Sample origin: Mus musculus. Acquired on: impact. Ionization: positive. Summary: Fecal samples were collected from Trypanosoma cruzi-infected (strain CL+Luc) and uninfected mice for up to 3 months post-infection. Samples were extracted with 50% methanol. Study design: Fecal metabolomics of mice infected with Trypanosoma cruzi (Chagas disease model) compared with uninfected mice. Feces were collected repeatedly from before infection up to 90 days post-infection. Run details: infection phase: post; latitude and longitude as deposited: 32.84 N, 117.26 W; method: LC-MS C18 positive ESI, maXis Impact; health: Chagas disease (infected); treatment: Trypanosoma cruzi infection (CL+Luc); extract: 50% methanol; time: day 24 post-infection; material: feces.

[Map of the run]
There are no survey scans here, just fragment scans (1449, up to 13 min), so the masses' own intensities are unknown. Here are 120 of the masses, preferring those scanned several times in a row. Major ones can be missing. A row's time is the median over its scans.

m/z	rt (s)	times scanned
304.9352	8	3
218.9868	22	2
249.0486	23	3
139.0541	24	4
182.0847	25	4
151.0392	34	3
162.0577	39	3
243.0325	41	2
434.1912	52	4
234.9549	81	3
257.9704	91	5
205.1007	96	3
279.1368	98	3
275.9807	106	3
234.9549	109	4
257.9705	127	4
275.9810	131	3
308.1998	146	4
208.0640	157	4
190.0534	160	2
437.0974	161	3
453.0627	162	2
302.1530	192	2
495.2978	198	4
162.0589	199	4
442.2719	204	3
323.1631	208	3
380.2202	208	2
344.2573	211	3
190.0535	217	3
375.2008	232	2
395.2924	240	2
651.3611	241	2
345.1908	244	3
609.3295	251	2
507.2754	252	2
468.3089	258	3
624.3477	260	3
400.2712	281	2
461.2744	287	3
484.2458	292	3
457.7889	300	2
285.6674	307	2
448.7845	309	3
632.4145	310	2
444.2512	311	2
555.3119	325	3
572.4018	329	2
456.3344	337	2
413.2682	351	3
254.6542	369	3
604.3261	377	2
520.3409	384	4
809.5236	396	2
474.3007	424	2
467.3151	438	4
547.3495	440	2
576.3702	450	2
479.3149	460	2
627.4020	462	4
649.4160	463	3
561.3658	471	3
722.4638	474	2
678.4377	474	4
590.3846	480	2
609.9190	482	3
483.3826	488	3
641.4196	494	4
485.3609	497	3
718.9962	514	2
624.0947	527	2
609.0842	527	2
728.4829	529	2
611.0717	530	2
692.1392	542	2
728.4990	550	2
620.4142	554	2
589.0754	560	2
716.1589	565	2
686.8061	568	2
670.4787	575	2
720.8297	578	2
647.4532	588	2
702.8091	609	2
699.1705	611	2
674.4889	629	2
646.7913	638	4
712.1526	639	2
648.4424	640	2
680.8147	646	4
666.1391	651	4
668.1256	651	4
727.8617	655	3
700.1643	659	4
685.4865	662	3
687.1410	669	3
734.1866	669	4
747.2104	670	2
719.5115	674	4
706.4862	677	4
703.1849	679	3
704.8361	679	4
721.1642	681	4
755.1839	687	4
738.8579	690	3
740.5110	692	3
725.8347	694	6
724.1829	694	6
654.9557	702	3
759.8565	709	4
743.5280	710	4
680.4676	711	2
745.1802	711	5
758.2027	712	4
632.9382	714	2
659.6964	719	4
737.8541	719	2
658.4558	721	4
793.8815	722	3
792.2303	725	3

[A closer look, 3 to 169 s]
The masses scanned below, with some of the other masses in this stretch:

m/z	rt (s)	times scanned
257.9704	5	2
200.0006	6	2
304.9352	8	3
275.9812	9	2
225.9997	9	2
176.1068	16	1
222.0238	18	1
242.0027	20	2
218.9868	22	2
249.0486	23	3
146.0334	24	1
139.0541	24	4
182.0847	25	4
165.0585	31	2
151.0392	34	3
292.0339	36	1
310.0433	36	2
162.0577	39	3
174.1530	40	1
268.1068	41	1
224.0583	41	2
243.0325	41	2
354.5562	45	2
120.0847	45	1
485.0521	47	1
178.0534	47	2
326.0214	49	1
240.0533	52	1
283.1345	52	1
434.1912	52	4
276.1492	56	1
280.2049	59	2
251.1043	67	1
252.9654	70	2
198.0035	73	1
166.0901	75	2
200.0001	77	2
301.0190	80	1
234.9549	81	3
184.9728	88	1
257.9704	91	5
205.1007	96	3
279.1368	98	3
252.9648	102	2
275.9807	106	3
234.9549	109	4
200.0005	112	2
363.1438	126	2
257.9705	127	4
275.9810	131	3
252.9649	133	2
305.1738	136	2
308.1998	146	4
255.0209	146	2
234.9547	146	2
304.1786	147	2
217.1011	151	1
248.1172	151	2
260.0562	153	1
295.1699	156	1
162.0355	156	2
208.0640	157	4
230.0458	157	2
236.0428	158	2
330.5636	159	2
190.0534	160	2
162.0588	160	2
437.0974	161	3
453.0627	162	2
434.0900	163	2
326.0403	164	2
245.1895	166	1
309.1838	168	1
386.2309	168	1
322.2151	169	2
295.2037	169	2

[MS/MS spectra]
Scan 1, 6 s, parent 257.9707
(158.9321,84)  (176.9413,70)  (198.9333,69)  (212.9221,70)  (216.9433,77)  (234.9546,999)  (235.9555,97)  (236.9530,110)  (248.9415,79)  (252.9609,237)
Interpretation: Likely inorganic or metal-containing ion. (p = 0.80)

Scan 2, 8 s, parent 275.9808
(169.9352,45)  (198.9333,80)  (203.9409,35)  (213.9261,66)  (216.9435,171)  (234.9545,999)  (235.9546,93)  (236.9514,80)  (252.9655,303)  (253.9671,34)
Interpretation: Likely inorganic or metal-containing ion. (p = 0.80)

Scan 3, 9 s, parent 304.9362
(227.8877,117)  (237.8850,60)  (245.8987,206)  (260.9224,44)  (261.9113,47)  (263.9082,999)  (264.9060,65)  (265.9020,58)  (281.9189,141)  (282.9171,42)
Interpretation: Likely inorganic or metal-containing ion. (p = 0.80)

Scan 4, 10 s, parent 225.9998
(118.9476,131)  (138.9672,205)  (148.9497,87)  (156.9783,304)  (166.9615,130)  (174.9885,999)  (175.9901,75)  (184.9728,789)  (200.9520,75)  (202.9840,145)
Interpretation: Likely inorganic or metal-containing ion. (p = 0.80)

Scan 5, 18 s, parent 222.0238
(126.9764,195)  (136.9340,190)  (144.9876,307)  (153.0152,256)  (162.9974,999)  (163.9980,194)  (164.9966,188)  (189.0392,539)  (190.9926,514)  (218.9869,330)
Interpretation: Probably not a sample metabolite as such: calcium adduct ion, CaC4H12N3O3S+. (p = 0.64)

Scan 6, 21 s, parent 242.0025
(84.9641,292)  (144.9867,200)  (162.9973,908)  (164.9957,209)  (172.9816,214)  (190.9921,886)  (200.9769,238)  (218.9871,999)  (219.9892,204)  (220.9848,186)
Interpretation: Likely inorganic or metal-containing ion. (p = 0.80)

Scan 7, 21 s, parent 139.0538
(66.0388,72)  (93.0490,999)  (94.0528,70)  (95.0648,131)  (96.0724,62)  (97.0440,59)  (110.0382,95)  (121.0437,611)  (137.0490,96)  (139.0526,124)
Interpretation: Candidate ion formulas, none certain: C5H12ClO2+, score 0.11. Mass differences fit H2O to 121.0437, CO2 to 95.0648, CH2O2 to 93.0490.

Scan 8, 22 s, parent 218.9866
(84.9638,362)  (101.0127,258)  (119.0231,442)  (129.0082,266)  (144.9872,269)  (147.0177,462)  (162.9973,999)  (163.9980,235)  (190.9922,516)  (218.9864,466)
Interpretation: Ion formula probably C7H4N2NaO3S+. The call may need more than this one scan.

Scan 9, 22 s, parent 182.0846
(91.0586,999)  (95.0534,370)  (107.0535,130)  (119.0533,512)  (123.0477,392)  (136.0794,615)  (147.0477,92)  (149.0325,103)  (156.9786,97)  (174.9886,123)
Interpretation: Candidate ion formulas, none certain: C6H16NO3S+, score 0.73. If right, neutral C6H15NO3S, [M+H]+. Under C6H16NO3S+: assigned product ions: 147.0477 C6H11O2S+, 136.0794 C5H14NOS+, 123.0477 C4H11O2S+, 119.0533 C5H11OS+, 107.0535 C4H11OS+, 91.0586 C4H11S+. Mass differences fit CH2O2 to 136.0794, C2H5NO2 to 107.0535.

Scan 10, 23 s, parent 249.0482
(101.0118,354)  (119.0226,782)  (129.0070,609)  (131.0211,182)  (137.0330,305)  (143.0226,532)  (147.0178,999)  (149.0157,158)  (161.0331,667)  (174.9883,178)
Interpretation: Probably not a sample metabolite as such: calcium adduct ion, CaC11H14N2Cl+. (p = 0.58)

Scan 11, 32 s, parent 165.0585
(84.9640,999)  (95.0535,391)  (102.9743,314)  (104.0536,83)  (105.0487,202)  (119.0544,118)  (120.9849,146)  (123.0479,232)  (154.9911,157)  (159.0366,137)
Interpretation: Likely inorganic or metal-containing ion. This scan alone may not settle the call. (p = 0.71)

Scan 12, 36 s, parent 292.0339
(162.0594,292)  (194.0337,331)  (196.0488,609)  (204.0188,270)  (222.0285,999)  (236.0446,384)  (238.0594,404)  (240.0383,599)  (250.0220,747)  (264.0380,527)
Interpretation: Probably not a sample metabolite as such: calcium adduct ion, CaC12H14NO3S+. (p = 0.84)

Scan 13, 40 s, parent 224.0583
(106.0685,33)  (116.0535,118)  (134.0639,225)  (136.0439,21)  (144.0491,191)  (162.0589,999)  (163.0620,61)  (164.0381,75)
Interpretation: Ion formula probably C10H10NO5+. This scan alone may not settle the call. Some main peaks are unassigned, so the spectrum may be mixed.

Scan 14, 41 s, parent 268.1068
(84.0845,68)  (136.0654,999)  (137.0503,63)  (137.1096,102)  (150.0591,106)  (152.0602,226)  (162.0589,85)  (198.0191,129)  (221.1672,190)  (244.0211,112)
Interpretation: C10H14N5O4+; most likely C10H13N5O4 as [M+H]+. No structure assigned. (p = 0.84).
Possible structures for C10H13N5O4 [M+H]+ (probability):
  Adenosine, Nc1ncnc2c1ncn2C1OC(CO)C(O)C1O (28%)
  not listed (72%)
Peak assignments:
  137.1096 = C8H13N2+

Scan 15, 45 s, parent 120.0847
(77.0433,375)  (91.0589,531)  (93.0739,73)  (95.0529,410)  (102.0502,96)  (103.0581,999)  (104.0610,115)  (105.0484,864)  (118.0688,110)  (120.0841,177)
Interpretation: Ion formula probably C5H14NS+. The call may need more than this one scan. (p = 0.79).
Peak assignments:
  77.0433 = C3H9S+ (C2H5N lost)
  91.0589 = C4H11S+ (CH3N lost)
  103.0581 = C5H11S+ (NH3 lost)
  120.0841 = C5H14NS+ (precursor)

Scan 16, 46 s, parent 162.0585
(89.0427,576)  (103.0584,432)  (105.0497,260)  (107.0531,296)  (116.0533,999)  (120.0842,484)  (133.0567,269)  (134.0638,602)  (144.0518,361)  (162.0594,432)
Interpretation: C6H12NO2S+; most likely C6H11NO2S as [M+H]+. No structure assigned. This scan alone may not settle the call. (p = 0.77).
Peak assignments:
  89.0427 = C4H9S+ (C2H3NO2 lost)
  103.0584 = C5H11S+ (CHNO2 lost)
  107.0531 = C4H11OS+ (C2HNO lost)
  116.0533 = C5H10NS+ (CH2O2 lost)
  134.0638 = C5H12NOS+ (CO lost)
  162.0594 = C6H12NO2S+ (precursor)

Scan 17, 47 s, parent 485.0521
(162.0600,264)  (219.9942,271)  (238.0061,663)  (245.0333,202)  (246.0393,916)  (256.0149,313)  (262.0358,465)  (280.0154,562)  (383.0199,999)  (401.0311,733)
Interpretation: Candidate ion formulas, none certain: C18H17N2O12S+, score 0.09.

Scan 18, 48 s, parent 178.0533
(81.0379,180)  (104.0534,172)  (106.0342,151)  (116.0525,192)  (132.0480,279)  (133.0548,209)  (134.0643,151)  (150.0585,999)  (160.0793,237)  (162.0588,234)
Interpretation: [M+H]+ of C6H11NO3S; best candidate, uncertain: N-formyl-l-methionine, CSCCC(NC=O)C(=O)O. (p = 0.60).
Possible structures for C6H11NO3S [M+H]+ (probability):
  N-formyl-l-methionine, CSCCC(NC=O)C(=O)O (60%)
  not listed (40%)
Peak assignments:
  104.0534 = C4H10NS+ (C2H2O3 lost)
  106.0342 = C3H8NOS+ (C3H4O2 lost)
  116.0525 = C5H10NS+ (CH2O3 lost)
  132.0480 = C5H10NOS+ (CH2O2 lost)
  134.0643 = C5H12NOS+ (CO2 lost)
  150.0585 = C5H12NO2S+ (CO lost)

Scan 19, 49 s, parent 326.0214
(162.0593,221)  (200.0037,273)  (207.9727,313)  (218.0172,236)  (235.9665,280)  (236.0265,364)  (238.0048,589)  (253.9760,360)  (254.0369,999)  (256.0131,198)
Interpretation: Unassigned.

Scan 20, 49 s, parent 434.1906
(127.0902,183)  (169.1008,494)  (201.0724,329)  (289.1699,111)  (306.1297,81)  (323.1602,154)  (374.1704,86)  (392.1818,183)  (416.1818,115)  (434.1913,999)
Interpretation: C17H32N5O4S2+; most likely C17H31N5O4S2 as [M+H]+. No structure assigned. This scan alone may not settle the call. (p = 0.81).
Peak assignments:
  169.1008 = C13H13+
  323.1602 = C12H27N4O2S2+
  374.1704 = C15H28N5O2S2+ (C2H4O2 lost)
  392.1818 = C15H30N5O3S2+ (C2H2O lost)
  416.1818 = C17H30N5O3S2+ (H2O lost)
  434.1913 = C17H32N5O4S2+ (precursor)

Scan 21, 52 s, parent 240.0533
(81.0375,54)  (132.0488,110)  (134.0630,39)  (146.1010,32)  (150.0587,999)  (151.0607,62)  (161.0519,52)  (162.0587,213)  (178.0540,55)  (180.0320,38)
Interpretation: Candidate ion formulas, none certain: C7H14NO6S+, score 0.16.

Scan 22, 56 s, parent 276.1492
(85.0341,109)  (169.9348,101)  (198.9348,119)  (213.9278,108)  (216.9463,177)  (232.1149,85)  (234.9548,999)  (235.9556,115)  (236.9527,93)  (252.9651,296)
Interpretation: Likely inorganic or metal-containing ion. (p = 0.80)

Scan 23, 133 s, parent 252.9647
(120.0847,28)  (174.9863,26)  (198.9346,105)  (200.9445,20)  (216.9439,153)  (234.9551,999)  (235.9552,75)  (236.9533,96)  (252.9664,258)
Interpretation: Likely inorganic or metal-containing ion. (p = 0.80)

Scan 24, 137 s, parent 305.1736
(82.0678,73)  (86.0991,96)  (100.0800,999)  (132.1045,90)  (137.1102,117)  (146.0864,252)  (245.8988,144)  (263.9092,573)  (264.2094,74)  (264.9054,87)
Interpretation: Ion formula probably C13H25N2O6+. This scan alone may not settle the call. Some main peaks are unassigned, so the spectrum may be mixed.

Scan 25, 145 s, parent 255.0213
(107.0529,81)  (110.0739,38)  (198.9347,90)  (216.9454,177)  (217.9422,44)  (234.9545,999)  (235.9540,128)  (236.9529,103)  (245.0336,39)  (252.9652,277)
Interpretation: Likely inorganic or metal-containing ion. (p = 0.80)

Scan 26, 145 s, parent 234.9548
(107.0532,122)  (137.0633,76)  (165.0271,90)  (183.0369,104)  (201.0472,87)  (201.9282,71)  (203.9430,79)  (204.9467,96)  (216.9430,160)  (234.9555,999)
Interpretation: Likely inorganic or metal-containing ion. This scan alone may not settle the call. (p = 0.74)

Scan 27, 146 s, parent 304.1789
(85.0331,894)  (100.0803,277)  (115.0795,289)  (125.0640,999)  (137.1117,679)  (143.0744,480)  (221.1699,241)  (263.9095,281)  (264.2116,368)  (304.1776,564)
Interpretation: Composition C14H26NO6+; not identified further. Some main peaks are unassigned, so the spectrum may be mixed.

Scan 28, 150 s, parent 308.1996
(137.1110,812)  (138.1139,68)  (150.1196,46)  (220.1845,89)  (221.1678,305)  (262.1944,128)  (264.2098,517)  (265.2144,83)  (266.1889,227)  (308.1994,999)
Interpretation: C16H26N3O3+; most likely C16H25N3O3 as [M+H]+. No structure assigned. This scan alone may not settle the call. (p = 0.76).
Peak assignments:
  221.1678 = C13H21N2O+ (C3H5NO2 lost)
  262.1944 = C15H24N3O+ (CH2O2 lost)
  264.2098 = C15H26N3O+ (CO2 lost)
  266.1889 = C14H24N3O2+ (C2H2O lost)
  308.1994 = C16H26N3O3+ (precursor)

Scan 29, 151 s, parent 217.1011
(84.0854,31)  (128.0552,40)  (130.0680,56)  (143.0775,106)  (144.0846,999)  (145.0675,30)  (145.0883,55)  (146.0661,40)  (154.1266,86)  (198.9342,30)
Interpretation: Candidate ion formulas, none certain: C9H17N2O2S+, score 0.72. If right, neutral C9H16N2O2S, [M+H]+. Under C9H17N2O2S+: assigned ions: 144.0846 C7H14NS+, 130.0680 C6H12NS+.

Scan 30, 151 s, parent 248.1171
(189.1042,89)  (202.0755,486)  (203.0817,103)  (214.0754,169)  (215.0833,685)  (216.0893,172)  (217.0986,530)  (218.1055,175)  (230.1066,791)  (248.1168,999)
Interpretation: Mass differences fit H2O to 230.1066, CH2O to 218.1055, C2H6O to 202.0755.

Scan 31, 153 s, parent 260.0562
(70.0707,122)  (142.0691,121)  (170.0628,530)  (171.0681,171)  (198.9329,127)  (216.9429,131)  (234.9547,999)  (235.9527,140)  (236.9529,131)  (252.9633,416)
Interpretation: Probably not a sample metabolite as such: iron adduct ion, FeC7H19NO4Na+. (p = 0.61)

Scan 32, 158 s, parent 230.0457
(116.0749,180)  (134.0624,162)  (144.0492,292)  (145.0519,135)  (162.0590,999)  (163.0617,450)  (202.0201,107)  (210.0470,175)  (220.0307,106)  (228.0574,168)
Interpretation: C7H13NNaO4S+; most likely C7H13NO4S as [M+Na]+. No structure assigned. Another ion of the same compound would help confirm this. (p = 0.78).
Peak assignments:
  134.0624 = C5H12NOS+ (C2HNaO3 lost)
  144.0492 = C6H10NOS+ (CH3NaO3 lost)
  162.0590 = C6H12NO2S+ (CHNaO2 lost)

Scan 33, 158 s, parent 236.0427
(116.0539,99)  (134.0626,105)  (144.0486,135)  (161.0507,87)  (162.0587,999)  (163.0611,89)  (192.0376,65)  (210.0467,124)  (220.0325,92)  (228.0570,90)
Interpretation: Candidate ion formulas, none certain: C8H14NO3S2+, score 0.29.

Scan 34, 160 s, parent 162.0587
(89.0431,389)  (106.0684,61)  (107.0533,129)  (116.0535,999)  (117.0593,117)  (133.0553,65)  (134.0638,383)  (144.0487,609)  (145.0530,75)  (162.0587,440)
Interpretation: Ion formula probably C6H12NO2S+. This scan alone may not settle the call. (p = 0.90).
Peak assignments:
  89.0431 = C4H9S+ (C2H3NO2 lost)
  106.0684 = C4H12NS+ (C2O2 lost)
  107.0533 = C4H11OS+ (C2HNO lost)
  116.0535 = C5H10NS+ (CH2O2 lost)
  134.0638 = C5H12NOS+ (CO lost)
  144.0487 = C6H10NOS+ (H2O lost)
  162.0587 = C6H12NO2S+ (precursor)

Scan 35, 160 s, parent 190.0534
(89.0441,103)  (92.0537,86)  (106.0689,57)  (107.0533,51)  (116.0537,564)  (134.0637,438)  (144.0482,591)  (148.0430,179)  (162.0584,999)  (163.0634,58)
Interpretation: Appears at about the same time as scan 32, and the two masses fit one molecule, C7H13NO4S, as [M+Na]+ there and [M+H-H2O]+ here. Without that clue: Likely metal adduct ion. (p = 0.68)

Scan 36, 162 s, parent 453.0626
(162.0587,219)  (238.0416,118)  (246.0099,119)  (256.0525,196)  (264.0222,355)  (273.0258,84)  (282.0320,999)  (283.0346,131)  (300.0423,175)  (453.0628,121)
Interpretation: Candidate ion formulas, none certain: C18H17N2O10S+, score 0.20.

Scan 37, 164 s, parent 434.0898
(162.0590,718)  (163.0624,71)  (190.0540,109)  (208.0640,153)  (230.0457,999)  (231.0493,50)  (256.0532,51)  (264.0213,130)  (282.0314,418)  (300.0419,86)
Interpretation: Candidate ion formulas, none certain: C15H20N3O10S+, score 0.17; C20H20NO8S+, score 0.09.

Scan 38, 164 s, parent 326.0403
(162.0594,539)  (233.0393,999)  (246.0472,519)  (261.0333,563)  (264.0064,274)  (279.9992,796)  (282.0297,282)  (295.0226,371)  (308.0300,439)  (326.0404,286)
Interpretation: Likely Urothion, CSc1c(C(O)CO)sc2nc3nc(N)[nH]c(=O)c3nc12 (C11H11N5O3S2, [M+H]+). (p = 0.80).
Possible structures for C11H11N5O3S2 [M+H]+ (probability):
  Urothion, CSc1c(C(O)CO)sc2nc3nc(N)[nH]c(=O)c3nc12 (80%)
  not listed (20%)
Peak assignments:
  279.9992 = C9H6N5O2S2+ (C2H6O lost)
  308.0300 = C11H10N5O2S2+ (H2O lost)
  326.0404 = C11H12N5O3S2+ (precursor)

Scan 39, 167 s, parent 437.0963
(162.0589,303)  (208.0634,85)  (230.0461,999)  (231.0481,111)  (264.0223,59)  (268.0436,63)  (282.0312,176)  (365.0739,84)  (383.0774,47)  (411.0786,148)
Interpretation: Ion formula probably C20H18N2NaO8+. (p = 0.87).
Peak assignments:
  208.0634 = C10H10NO4+
  365.0739 = C17H14N2NaO6+ (C3H4O2 lost)
  411.0786 = C18H16N2NaO8+ (C2H2 lost)

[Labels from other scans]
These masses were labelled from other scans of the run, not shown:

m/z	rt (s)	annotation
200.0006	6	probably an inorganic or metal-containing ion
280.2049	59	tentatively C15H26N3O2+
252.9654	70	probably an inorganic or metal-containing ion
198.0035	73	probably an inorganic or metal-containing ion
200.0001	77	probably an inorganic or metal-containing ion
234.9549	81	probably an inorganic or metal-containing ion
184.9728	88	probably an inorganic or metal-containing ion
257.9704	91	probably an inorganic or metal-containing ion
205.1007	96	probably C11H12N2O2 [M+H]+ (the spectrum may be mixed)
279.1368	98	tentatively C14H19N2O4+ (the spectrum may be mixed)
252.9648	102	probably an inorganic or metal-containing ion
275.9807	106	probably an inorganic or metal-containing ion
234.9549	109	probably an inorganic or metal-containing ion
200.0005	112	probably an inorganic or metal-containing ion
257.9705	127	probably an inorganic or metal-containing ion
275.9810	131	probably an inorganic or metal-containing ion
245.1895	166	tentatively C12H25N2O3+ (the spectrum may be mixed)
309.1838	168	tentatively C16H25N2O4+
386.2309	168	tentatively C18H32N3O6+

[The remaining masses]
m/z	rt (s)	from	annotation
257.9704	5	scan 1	probably an inorganic or metal-containing ion
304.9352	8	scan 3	probably an inorganic or metal-containing ion
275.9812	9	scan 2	probably an inorganic or metal-containing ion
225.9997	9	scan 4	probably an inorganic or metal-containing ion
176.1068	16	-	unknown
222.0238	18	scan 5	probably a calcium adduct ion
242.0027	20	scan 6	probably an inorganic or metal-containing ion
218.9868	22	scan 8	tentatively C7H4N2NaO3S+
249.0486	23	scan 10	probably a calcium adduct ion
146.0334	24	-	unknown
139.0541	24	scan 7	unknown
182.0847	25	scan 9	unknown
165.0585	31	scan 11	probably an inorganic or metal-containing ion
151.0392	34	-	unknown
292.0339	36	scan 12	probably a calcium adduct ion
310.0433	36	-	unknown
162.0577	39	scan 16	probably C6H11NO2S [M+H]+
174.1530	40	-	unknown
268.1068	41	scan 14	probably C10H13N5O4 [M+H]+
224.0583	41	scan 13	tentatively C10H10NO5+ (the spectrum may be mixed)
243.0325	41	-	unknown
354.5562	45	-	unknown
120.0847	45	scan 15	tentatively C5H14NS+
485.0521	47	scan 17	unknown
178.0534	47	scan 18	tentatively N-formyl-l-methionine, C6H11NO3S [M+H]+
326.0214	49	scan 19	unknown
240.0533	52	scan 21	unknown
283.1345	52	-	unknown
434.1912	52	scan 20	probably C17H31N5O4S2 [M+H]+
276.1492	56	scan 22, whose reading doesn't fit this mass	unknown
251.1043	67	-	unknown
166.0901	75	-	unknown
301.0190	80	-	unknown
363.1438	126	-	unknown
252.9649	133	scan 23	probably an inorganic or metal-containing ion
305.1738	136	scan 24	tentatively C13H25N2O6+ (the spectrum may be mixed)
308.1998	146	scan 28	probably C16H25N3O3 [M+H]+
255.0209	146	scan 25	probably an inorganic or metal-containing ion
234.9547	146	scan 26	probably an inorganic or metal-containing ion
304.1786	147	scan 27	probably C14H26NO6+ (the spectrum may be mixed)
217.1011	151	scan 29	unknown
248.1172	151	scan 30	unknown
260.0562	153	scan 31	probably an iron adduct ion
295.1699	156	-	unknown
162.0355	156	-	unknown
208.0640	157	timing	probably [M+H]+ of the molecule that gives 230.0458 (C7H13NO4S)
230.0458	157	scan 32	probably C7H13NO4S [M+Na]+
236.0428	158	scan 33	unknown
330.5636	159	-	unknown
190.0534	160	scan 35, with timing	probably [M+H-H2O]+ of the molecule that gives 230.0458 (C7H13NO4S)
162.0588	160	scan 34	tentatively C6H12NO2S+
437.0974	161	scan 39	tentatively C20H18N2NaO8+
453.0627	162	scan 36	unknown
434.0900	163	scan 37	unknown
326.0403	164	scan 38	likely Urothion, C11H11N5O3S2 [M+H]+
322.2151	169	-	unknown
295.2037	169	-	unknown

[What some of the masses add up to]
- At 157 s, 3 masses probably come from one molecule, C7H13NO4S: 230.0458 [M+Na]+, 208.0640 [M+H]+ and 190.0534 [M+H-H2O]+.